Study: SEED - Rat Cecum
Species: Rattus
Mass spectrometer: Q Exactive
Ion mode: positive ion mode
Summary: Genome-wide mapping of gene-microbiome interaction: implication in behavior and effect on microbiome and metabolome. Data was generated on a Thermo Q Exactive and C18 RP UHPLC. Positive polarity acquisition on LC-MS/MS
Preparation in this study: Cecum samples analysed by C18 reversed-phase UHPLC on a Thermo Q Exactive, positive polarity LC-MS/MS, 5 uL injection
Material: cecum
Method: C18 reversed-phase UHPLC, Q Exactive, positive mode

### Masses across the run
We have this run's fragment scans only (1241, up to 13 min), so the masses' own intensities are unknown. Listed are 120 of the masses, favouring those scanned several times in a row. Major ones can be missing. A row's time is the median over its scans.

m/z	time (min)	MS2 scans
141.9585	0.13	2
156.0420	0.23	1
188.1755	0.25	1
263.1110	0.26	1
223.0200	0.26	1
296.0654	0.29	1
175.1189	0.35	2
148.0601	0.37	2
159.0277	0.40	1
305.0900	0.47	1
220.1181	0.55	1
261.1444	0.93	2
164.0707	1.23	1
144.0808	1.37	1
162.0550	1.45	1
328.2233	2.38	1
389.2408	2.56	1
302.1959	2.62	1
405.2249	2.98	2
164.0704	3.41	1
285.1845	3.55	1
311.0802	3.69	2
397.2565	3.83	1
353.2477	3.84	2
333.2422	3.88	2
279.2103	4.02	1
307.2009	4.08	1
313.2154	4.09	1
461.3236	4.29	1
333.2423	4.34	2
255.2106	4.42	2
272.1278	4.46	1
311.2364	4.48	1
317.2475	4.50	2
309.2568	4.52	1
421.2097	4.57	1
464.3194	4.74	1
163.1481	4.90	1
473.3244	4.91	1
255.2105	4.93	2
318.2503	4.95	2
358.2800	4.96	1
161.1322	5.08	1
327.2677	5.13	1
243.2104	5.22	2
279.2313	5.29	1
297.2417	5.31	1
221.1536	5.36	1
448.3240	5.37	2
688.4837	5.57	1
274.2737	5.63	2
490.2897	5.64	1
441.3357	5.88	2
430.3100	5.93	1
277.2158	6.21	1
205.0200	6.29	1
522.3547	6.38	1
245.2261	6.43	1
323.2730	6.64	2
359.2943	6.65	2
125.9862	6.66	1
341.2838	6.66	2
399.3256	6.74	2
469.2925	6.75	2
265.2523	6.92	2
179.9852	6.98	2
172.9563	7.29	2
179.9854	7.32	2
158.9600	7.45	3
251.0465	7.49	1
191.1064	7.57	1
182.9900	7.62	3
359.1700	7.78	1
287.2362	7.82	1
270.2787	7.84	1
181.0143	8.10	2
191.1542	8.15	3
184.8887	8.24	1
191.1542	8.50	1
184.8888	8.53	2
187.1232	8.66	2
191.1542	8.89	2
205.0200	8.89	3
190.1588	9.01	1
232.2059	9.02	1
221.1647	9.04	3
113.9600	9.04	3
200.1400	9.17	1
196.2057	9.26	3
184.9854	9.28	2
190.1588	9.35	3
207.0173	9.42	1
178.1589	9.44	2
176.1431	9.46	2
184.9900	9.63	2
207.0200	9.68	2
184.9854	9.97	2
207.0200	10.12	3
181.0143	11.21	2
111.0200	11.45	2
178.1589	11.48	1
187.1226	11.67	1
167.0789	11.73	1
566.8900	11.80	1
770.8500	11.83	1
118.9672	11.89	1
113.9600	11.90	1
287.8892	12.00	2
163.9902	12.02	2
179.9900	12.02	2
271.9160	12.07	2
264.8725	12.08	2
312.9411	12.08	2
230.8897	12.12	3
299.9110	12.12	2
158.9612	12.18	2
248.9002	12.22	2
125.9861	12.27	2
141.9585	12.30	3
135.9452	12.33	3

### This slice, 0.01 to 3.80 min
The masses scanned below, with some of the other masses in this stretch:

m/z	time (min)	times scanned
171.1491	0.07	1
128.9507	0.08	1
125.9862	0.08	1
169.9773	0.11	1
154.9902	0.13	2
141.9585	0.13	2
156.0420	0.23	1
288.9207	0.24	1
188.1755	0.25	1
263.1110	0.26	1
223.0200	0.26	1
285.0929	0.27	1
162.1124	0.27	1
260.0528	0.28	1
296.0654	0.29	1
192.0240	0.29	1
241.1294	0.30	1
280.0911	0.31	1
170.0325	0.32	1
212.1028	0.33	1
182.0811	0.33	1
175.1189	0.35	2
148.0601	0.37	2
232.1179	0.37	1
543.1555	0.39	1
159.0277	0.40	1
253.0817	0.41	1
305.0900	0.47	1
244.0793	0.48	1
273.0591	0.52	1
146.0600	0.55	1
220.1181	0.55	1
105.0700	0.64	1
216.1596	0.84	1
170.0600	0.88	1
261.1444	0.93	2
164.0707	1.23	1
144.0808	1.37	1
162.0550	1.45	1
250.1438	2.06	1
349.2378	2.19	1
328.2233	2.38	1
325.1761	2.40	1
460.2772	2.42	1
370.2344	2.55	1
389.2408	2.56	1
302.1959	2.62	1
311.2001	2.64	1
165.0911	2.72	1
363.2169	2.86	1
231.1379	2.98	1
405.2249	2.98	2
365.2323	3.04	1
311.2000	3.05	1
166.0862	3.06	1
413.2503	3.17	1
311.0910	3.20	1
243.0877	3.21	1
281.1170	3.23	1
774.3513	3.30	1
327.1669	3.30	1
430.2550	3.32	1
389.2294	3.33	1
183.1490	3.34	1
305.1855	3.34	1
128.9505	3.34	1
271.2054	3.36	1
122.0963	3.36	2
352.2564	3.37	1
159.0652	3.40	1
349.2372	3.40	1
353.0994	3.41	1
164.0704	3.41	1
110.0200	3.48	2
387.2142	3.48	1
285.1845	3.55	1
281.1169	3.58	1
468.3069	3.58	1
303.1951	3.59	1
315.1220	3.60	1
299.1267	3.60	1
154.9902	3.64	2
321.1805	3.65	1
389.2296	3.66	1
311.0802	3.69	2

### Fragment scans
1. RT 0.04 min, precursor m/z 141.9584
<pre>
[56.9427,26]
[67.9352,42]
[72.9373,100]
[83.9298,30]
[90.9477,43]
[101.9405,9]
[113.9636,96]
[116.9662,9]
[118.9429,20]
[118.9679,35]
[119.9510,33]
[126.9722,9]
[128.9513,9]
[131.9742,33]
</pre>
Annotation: Reads as inorganic or metal-containing ion. Estimated probability 0.80.

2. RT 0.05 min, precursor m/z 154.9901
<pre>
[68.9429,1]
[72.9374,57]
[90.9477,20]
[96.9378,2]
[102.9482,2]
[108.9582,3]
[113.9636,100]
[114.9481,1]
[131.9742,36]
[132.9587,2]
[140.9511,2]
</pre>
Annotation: Reads as inorganic or metal-containing ion. Estimated probability 0.80.

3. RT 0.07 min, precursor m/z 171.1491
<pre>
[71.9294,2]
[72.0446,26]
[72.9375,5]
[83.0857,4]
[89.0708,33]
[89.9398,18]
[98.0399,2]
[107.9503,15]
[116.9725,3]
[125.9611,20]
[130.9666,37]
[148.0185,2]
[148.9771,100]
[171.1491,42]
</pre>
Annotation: Ion formula probably C9H19N2O+. Much of the strong signal is not assigned to this ion.

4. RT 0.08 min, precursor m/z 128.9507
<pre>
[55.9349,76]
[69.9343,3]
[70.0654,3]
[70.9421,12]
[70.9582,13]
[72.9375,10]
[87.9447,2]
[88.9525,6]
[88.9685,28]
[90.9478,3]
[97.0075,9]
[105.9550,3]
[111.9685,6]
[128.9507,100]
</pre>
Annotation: Reads as inorganic or metal-containing ion. Estimated probability 0.80.

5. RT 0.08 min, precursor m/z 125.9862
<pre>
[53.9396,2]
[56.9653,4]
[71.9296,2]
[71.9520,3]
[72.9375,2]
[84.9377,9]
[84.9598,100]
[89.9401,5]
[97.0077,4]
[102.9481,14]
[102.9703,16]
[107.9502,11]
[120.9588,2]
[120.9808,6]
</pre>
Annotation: Reads as inorganic or metal-containing ion. Estimated probability 0.80.

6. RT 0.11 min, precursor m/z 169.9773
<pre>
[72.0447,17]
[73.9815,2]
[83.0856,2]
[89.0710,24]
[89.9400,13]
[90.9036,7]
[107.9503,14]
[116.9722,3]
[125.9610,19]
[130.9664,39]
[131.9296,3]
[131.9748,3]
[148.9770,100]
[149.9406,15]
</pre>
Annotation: Reads as inorganic or metal-containing ion. Estimated probability 0.80.

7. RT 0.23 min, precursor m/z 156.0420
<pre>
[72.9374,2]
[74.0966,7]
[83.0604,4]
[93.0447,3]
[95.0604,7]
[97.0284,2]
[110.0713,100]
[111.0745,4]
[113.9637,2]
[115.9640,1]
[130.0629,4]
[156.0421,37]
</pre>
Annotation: Reads as inorganic or metal-containing ion. This scan alone may not settle the call. Estimated probability 0.78.

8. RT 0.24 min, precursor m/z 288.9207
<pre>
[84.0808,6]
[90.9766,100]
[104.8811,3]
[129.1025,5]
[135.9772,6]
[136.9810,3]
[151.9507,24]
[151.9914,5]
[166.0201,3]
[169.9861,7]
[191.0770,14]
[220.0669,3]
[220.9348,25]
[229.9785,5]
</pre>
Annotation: Reads as inorganic or metal-containing ion. Estimated probability 0.80.

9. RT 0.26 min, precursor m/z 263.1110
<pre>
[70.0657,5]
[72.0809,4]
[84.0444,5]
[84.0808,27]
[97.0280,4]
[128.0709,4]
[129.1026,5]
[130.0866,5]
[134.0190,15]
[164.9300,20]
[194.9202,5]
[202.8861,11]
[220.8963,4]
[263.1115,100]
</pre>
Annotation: Likely Anserine, Cn1cncc1CC(NC(=O)CCN)C(=O)O (C10H16N4O3, [M+Na]+). Estimated probability 0.89. Class: Peptidomimetics. This ion alone may not settle the call.
Assigned peaks: m/z 263.1115 C10H16N4NaO3+ precursor; m/z 130.0866 C6H12NO2+; m/z 129.1026 C6H13N2O+; m/z 128.0709 C6H10NO2+; m/z 97.0280 C5H5O2+; m/z 84.0808 C5H10N+; m/z 84.0444 C4H6NO+; m/z 72.0809 C4H10N+; m/z 70.0657 C4H8N+

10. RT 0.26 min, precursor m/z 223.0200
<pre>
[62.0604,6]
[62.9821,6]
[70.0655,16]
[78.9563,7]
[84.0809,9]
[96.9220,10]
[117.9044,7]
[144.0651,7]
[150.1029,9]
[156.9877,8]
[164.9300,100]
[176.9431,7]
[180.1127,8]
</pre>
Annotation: No confident formula. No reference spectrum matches.

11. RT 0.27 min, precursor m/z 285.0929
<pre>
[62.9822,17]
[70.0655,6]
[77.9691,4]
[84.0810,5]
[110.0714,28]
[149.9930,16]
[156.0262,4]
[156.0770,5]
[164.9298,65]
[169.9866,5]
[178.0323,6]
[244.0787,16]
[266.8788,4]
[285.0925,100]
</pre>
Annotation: Comes out with scan 9, and the two masses fit one molecule, C10H16N4O3, as [M+Na]+ there and [M+2Na-H]+ here. Going by this scan only: Low-mass fragments fit 156.0770 C6H10N3O2+, 84.0810 C5H10N+, 70.0655 C4H8N+. No confident formula. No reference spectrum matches.

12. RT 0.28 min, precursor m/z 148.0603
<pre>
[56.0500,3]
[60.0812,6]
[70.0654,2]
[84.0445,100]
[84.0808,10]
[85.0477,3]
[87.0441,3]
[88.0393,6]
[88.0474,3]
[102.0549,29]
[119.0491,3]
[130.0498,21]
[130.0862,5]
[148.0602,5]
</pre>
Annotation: Putatively glutamic acid (C5H9NO4, [M+H]+): NC(CCC(=O)O)C(=O)O.
Assigned peaks: m/z 148.0602 C5H10NO4+ precursor; m/z 130.0498 C5H8NO3+ loss of H2O; m/z 102.0549 C4H8NO2+ loss of CH2O2; m/z 84.0445 C4H6NO+ loss of CH2O2 + H2O; m/z 56.0500 C3H6N+ loss of C2H4O4

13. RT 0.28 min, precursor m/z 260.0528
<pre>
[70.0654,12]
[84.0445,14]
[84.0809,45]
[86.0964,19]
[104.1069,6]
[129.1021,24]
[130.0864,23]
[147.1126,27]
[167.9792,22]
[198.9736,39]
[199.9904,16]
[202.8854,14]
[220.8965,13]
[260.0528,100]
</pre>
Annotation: Ion formula C11H11NNaO5+; adduct and structure open. This ion alone may not settle the call.

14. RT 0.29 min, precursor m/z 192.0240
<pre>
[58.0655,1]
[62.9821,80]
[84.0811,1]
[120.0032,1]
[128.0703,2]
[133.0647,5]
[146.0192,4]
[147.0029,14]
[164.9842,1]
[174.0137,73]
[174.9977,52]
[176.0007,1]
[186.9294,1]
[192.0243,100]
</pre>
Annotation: Appears at about the same time as scan 12, and together they fit one molecule, C5H9NO4, as [M+H]+ there and [M+2Na-H]+ here. Going by this scan only: Mass differences fit NH3 to 174.9977, H2O to 174.0137, CH3NO to 147.0029, C5H7NO3 to 62.9821. No confident formula. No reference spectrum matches.

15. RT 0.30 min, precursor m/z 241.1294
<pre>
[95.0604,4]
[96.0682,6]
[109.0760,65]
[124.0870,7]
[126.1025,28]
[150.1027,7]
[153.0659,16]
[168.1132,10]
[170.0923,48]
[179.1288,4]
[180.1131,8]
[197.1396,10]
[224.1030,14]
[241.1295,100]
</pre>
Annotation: Elutes with scan 9, and the two masses fit one molecule, C10H16N4O3, as [M+Na]+ there and [M+H]+ here. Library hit: Anserine; C10H16N4O3; [M+H]+; Cn1cncc1CC(NC(=O)CCN)C(=O)O. Isomers are not excluded.
Assigned peaks: m/z 241.1295 C10H17N4O3+ precursor; m/z 224.1030 C10H14N3O3+ loss of NH3; m/z 197.1396 C9H17N4O+ loss of CO2; m/z 180.1131 C9H14N3O+ loss of CH3NO2; m/z 179.1288 C9H15N4+ loss of CH2O3; m/z 170.0923 C7H12N3O2+ loss of C3H5NO; m/z 168.1132 C8H14N3O+ loss of C2H3NO2; m/z 153.0659 C7H9N2O2+ loss of C3H8N2O; m/z 150.1027 C8H12N3+ loss of C2H5NO3; m/z 126.1025 C6H12N3+; m/z 124.0870 C6H10N3+; m/z 109.0760 C6H9N2+; m/z 95.0604 C5H7N2+

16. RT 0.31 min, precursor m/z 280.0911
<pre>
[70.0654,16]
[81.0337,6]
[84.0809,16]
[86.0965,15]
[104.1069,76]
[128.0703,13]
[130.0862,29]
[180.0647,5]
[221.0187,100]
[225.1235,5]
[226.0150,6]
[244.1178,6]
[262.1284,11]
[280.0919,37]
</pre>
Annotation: Likely Glycero-3-phosphocholine, C[N+](C)(C)CCOP(=O)([O-])OCC(O)CO (C8H20NO6P, [M+Na]+). Estimated probability 0.83. Class: Glycerophospholipids.
Assigned peaks: m/z 280.0919 C8H20NNaO6P+ precursor; m/z 221.0187 C5H11NaO6P+ loss of C3H9N; m/z 130.0862 C6H12NO2+; m/z 128.0703 C6H10NO2+; m/z 104.1069 C5H14NO+ choline; m/z 86.0965 C5H12N+; m/z 84.0809 C5H10N+; m/z 81.0337 C5H5O+; m/z 70.0654 C4H8N+
Chance of each structure for C8H20NO6P [M+Na]+: Glycero-3-phosphocholine, C[N+](C)(C)CCOP(=O)([O-])OCC(O)CO (83%); not listed (17%)

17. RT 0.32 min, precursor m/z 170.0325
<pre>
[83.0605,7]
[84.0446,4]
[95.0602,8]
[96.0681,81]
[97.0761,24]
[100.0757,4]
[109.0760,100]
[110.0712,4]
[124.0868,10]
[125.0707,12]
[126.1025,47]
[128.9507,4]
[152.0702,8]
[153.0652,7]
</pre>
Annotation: Ion formula probably C4H9KN3O2+. This ion alone may not settle the call. Much of the strong signal is not assigned to this ion.

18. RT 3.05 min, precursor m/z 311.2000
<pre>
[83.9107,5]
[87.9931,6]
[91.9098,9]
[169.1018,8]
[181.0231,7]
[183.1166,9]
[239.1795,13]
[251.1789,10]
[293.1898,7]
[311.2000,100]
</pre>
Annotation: Ion formula C21H27O2+; adduct and structure open. Estimated probability 0.91.
Assigned peaks: m/z 311.2000 C21H27O2+ precursor; m/z 293.1898 C21H25O+ loss of H2O; m/z 251.1789 C19H23+ loss of C2H4O2; m/z 239.1795 C18H23+ loss of C3H4O2; m/z 183.1166 C14H15+; m/z 169.1018 C13H13+
Chance of each structure for C21H26O2 [M+H]+: COC1=CC2=CCC3C(=CCC4(C)C(=O)C5CC5C34)C2(C)CC1 (11%); CC(=O)C1=CC=C2C3=CCC4CC(=O)CCC4(C)C3CCC12C (5%); not listed (84%)

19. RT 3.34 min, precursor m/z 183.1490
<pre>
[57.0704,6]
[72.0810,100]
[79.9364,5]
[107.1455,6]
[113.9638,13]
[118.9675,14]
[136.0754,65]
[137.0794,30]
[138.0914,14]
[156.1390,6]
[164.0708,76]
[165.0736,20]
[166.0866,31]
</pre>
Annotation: Ion formula C10H19N2O+; adduct and structure open. Much of the strong signal is not assigned to this ion.

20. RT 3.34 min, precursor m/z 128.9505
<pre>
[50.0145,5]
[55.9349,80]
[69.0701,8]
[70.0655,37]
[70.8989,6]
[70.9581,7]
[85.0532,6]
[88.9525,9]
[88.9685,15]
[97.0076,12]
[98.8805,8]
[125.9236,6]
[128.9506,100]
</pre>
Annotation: Reads as inorganic or metal-containing ion. This scan alone may not settle the call. Estimated probability 0.78.

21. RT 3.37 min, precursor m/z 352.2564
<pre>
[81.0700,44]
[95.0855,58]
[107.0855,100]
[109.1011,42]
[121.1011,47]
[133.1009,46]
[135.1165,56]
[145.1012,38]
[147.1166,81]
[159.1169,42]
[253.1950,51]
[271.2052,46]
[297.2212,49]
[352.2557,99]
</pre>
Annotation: Low-mass fragments fit 147.1166 C11H15+, 145.1012 C11H13+, 135.1165 C10H15+, 133.1009 C10H13+, 121.1011 C9H13+, 109.1011 C8H13+, 107.0855 C8H11+, 95.0855 C7H11+, 81.0700 C6H9+. No confident formula. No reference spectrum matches.

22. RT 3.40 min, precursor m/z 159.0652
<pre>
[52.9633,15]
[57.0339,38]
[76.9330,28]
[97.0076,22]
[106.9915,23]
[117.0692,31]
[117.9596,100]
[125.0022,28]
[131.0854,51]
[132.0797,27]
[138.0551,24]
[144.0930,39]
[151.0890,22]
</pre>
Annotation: Ion formula probably C7H11O4+. This scan alone may not settle the call.

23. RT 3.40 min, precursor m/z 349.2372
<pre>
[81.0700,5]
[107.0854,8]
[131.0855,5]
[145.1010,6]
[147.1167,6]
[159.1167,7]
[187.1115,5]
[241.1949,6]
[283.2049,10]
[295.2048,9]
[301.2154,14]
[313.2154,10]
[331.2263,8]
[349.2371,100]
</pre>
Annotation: [M+H]+ of C21H32O4; best candidate, uncertain: Alfadolone, CC12CC(=O)C3C(CCC4CC(O)CCC43C)C1CCC2C(=O)CO. Estimated probability 0.61. Class: Steroids and steroid derivatives.
Assigned peaks: m/z 349.2371 C21H33O4+ precursor; m/z 331.2263 C21H31O3+ loss of H2O; m/z 313.2154 C21H29O2+ loss of 2 H2O; m/z 301.2154 C20H29O2+ loss of CH4O2; m/z 295.2048 C21H27O+ loss of 3 H2O; m/z 283.2049 C20H27O+; m/z 241.1949 C18H25+; m/z 187.1115 C13H15O+; m/z 159.1167 C12H15+; m/z 147.1167 C11H15+; m/z 145.1010 C11H13+; m/z 131.0855 C10H11+; m/z 107.0854 C8H11+; m/z 81.0700 C6H9+
Chance of each structure for C21H32O4 [M+H]+: Alfadolone, CC12CC(=O)C3C(CCC4CC(O)CCC43C)C1CCC2C(=O)CO (61%); CC(=O)C1(O)CCC2C3CCC4CC(O)CCC4(C)C3C(=O)CC21C (7%); CC12CCCCC1CCC1C2C2CC3(C(O)O2)C(C(=O)CO)CCC13 (5%); CC12CCC(O)CC1CCC1C2C(=O)CC2(C)C1CCC(=O)C2(C)O (4%); not listed (23%)

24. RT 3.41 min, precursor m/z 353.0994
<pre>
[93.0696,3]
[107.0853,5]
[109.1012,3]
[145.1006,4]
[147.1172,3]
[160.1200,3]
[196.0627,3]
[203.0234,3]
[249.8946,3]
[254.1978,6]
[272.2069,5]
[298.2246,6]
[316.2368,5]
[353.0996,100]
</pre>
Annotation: Ion formula probably C18H18NaO6+. This scan alone may not settle the call.

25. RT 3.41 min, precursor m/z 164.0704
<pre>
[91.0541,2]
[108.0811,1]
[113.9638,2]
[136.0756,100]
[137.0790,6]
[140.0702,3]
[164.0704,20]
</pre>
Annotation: Ion formula C9H10NO2+; adduct and structure open. This scan alone may not settle the call. Estimated probability 0.98.
Assigned peaks: m/z 164.0704 C9H10NO2+ precursor; m/z 136.0756 C8H10NO+ loss of CO
Chance of each structure for C9H11NO3 [M+H-H2O]+: Tyrosine, NC(Cc1ccc(O)cc1)C(=O)O (27%); not listed (73%)

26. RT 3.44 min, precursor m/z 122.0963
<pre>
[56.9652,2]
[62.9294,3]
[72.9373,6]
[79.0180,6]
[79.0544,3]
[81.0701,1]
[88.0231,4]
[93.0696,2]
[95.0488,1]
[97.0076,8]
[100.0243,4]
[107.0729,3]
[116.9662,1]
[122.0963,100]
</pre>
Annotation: Ion formula C8H12N+; adduct and structure open. This scan alone may not settle the call.

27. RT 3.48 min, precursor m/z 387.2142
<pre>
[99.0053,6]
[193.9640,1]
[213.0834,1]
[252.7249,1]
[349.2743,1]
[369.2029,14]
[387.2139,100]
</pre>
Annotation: Ion formula probably C21H32NaO5+. Estimated probability 0.89.
Assigned peaks: m/z 387.2139 C21H32NaO5+ precursor; m/z 369.2029 C21H30NaO4+ loss of H2O; m/z 99.0053 C2H4NaO3+

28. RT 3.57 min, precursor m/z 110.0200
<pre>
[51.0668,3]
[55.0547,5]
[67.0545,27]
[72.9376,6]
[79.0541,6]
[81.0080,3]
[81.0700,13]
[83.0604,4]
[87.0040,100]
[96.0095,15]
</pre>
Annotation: Reads as inorganic or metal-containing ion. This scan alone may not settle the call. Estimated probability 0.90.

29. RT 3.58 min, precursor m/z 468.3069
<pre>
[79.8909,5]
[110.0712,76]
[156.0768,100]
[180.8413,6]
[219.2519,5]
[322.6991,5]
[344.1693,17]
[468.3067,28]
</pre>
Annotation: Ion formula probably C24H42N3O6+. Estimated probability 0.65.
Assigned peaks: m/z 468.3067 C24H42N3O6+ precursor; m/z 156.0768 C6H10N3O2+; m/z 110.0712 C5H8N3+

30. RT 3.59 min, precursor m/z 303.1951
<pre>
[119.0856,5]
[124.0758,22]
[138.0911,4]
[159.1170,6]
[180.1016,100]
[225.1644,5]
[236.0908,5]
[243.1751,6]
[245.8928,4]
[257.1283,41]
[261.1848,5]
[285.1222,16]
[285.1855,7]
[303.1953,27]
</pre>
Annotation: Ion formula probably C19H27O3+. This scan alone may not settle the call. Much of the strong signal is not assigned to this ion.

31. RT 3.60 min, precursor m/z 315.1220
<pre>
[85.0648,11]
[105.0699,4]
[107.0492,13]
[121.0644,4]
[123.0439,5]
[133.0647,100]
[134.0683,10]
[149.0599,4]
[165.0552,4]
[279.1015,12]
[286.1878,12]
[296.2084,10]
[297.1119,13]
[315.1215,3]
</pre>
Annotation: Likely formula C18H18O5 ([M+H]+, ion C18H19O5+). Estimated probability 0.95. Class: Furanoid lignans.
Assigned peaks: m/z 315.1215 C18H19O5+ precursor; m/z 297.1119 C18H17O4+ loss of H2O; m/z 279.1015 C18H15O3+ loss of 2 H2O; m/z 165.0552 C9H9O3+; m/z 149.0599 C9H9O2+; m/z 133.0647 C9H9O+; m/z 123.0439 C7H7O2+; m/z 121.0644 C8H9O+; m/z 107.0492 C7H7O+; m/z 105.0699 C8H9+; m/z 85.0648 C5H9O+
Chance of each structure for C18H18O5 [M+H]+: 5-Hydroxyenterolactone, O=C1OCC(Cc2cccc(O)c2)C1Cc1cc(O)cc(O)c1 (26%); 4'-Hydroxyenterolactone, O=C1OCC(Cc2ccc(O)c(O)c2)C1Cc1cccc(O)c1 (10%); 4-Hydroxyenterolactone, O=C1OCC(Cc2cccc(O)c2)C1Cc1ccc(O)c(O)c1 (8%); 6'-Hydroxyenterolactone, O=C1OCC(Cc2cc(O)ccc2O)C1Cc1cccc(O)c1 (4%); 6-Hydroxyenterolactone, O=C1OCC(Cc2cccc(O)c2)C1Cc1cc(O)ccc1O (4%); not listed (48%)

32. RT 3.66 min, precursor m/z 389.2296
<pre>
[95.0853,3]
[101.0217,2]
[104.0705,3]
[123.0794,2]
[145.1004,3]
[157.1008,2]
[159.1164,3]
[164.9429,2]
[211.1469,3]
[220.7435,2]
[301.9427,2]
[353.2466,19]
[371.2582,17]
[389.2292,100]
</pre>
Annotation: Ion formula C21H34NaO5+; adduct and structure open. This scan alone may not settle the call.

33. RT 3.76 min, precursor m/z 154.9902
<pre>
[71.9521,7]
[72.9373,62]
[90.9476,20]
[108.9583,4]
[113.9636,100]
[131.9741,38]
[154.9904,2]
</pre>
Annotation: Reads as inorganic or metal-containing ion. Estimated probability 0.80.

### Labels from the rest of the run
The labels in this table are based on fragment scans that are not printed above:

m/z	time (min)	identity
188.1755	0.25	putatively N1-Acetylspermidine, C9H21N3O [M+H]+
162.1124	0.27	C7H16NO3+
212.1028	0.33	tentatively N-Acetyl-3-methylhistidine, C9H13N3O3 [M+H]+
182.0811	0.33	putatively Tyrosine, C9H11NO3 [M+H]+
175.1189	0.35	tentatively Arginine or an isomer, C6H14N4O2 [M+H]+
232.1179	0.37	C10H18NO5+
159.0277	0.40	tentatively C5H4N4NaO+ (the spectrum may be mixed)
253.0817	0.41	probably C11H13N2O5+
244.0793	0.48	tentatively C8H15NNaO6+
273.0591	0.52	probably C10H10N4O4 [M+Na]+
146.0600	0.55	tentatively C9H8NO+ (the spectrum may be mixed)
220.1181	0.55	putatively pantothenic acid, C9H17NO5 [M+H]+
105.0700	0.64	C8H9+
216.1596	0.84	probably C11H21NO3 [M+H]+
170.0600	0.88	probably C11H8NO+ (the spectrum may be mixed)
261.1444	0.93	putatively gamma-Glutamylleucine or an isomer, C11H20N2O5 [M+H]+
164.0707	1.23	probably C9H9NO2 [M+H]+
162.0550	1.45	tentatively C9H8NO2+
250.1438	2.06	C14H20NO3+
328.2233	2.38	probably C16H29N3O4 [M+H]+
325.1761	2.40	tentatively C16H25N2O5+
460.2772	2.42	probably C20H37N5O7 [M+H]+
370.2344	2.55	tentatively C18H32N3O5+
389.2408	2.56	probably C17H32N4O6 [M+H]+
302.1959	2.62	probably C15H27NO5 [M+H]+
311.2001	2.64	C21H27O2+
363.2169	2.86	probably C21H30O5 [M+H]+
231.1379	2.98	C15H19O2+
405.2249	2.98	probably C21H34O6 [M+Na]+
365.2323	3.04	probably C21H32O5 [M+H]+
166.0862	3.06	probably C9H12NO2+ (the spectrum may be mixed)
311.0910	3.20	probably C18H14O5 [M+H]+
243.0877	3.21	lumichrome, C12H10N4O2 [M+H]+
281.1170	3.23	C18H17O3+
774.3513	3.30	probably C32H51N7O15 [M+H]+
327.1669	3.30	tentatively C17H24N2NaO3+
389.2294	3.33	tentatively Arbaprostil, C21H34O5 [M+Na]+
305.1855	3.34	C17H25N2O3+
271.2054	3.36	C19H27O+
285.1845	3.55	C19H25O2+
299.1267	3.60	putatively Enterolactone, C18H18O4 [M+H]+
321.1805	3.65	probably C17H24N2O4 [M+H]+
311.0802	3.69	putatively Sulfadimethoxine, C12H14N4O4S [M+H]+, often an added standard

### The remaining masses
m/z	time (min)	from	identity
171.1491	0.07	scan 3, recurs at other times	tentatively C9H19N2O+ (the spectrum may be mixed) (perhaps background, or a peak's tail)
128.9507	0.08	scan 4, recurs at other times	probably an inorganic or metal-containing ion (perhaps background, or a peak's tail)
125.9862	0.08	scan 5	probably an inorganic or metal-containing ion
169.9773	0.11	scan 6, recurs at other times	probably an inorganic or metal-containing ion (perhaps background, or a peak's tail)
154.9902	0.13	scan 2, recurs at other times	probably an inorganic or metal-containing ion (perhaps background, or a peak's tail)
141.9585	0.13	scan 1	probably an inorganic or metal-containing ion
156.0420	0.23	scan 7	probably an inorganic or metal-containing ion
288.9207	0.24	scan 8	probably an inorganic or metal-containing ion
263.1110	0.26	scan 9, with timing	probably [M+Na]+ of the molecule that gives 241.1294 (putatively Anserine)
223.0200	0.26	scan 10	no label
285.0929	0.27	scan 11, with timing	probably [M+2Na-H]+ of the molecule that gives 241.1294 (putatively Anserine)
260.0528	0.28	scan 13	probably C11H11NNaO5+
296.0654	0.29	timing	probably [M+K]+ of the molecule that gives 280.0911 (likely Glycero-3-phosphocholine)
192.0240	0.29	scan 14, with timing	probably [M+2Na-H]+ of the molecule that gives 148.0601 (putatively glutamic acid)
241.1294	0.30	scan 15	putatively Anserine, C10H16N4O3 [M+H]+
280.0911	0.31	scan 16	likely Glycero-3-phosphocholine, C8H20NO6P [M+Na]+
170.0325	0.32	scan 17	tentatively C4H9KN3O2+ (the spectrum may be mixed)
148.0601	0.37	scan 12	putatively glutamic acid, C5H9NO4 [M+H]+
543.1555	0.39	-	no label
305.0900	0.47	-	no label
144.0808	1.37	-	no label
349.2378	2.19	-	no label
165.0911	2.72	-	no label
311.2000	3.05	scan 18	C21H27O2+
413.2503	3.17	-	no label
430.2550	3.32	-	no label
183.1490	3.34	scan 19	probably C10H19N2O+ (the spectrum may be mixed)
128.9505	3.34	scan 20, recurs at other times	probably an inorganic or metal-containing ion (perhaps background, or a peak's tail)
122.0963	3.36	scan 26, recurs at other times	probably C8H12N+ (perhaps background, or a peak's tail)
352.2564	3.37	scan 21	no label
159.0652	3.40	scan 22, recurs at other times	tentatively C7H11O4+ (perhaps background, or a peak's tail)
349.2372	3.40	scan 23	tentatively Alfadolone, C21H32O4 [M+H]+
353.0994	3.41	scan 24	tentatively C18H18NaO6+
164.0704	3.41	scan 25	probably C9H10NO2+
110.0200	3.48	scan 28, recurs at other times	probably an inorganic or metal-containing ion (perhaps background, or a peak's tail)
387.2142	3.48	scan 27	tentatively C21H32NaO5+
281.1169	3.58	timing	probably [M+H-H2O]+ of the molecule that gives 299.1267 (putatively Enterolactone)
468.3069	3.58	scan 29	tentatively C24H42N3O6+
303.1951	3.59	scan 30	tentatively C19H27O3+ (the spectrum may be mixed)
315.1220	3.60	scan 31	probably C18H18O5 [M+H]+
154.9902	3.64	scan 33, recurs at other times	probably an inorganic or metal-containing ion (perhaps background, or a peak's tail)
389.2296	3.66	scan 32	probably C21H34NaO5+

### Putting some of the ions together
- At 0.30 min, 3 masses probably come from one molecule, putatively Anserine (C10H16N4O3): 241.1294 [M+H]+, 263.1110 [M+Na]+ and 285.0929 [M+2Na-H]+.
- At 0.31 min, 2 masses probably come from one molecule, likely Glycero-3-phosphocholine (C8H20NO6P): 280.0911 [M+Na]+ and 296.0654 [M+K]+.
- At 0.37 min, 2 masses probably come from one molecule, putatively glutamic acid (C5H9NO4): 148.0601 [M+H]+ and 192.0240 [M+2Na-H]+.
- At 3.60 min, 2 masses probably come from one molecule, putatively Enterolactone (C18H18O4): 299.1267 [M+H]+ and 281.1169 [M+H-H2O]+.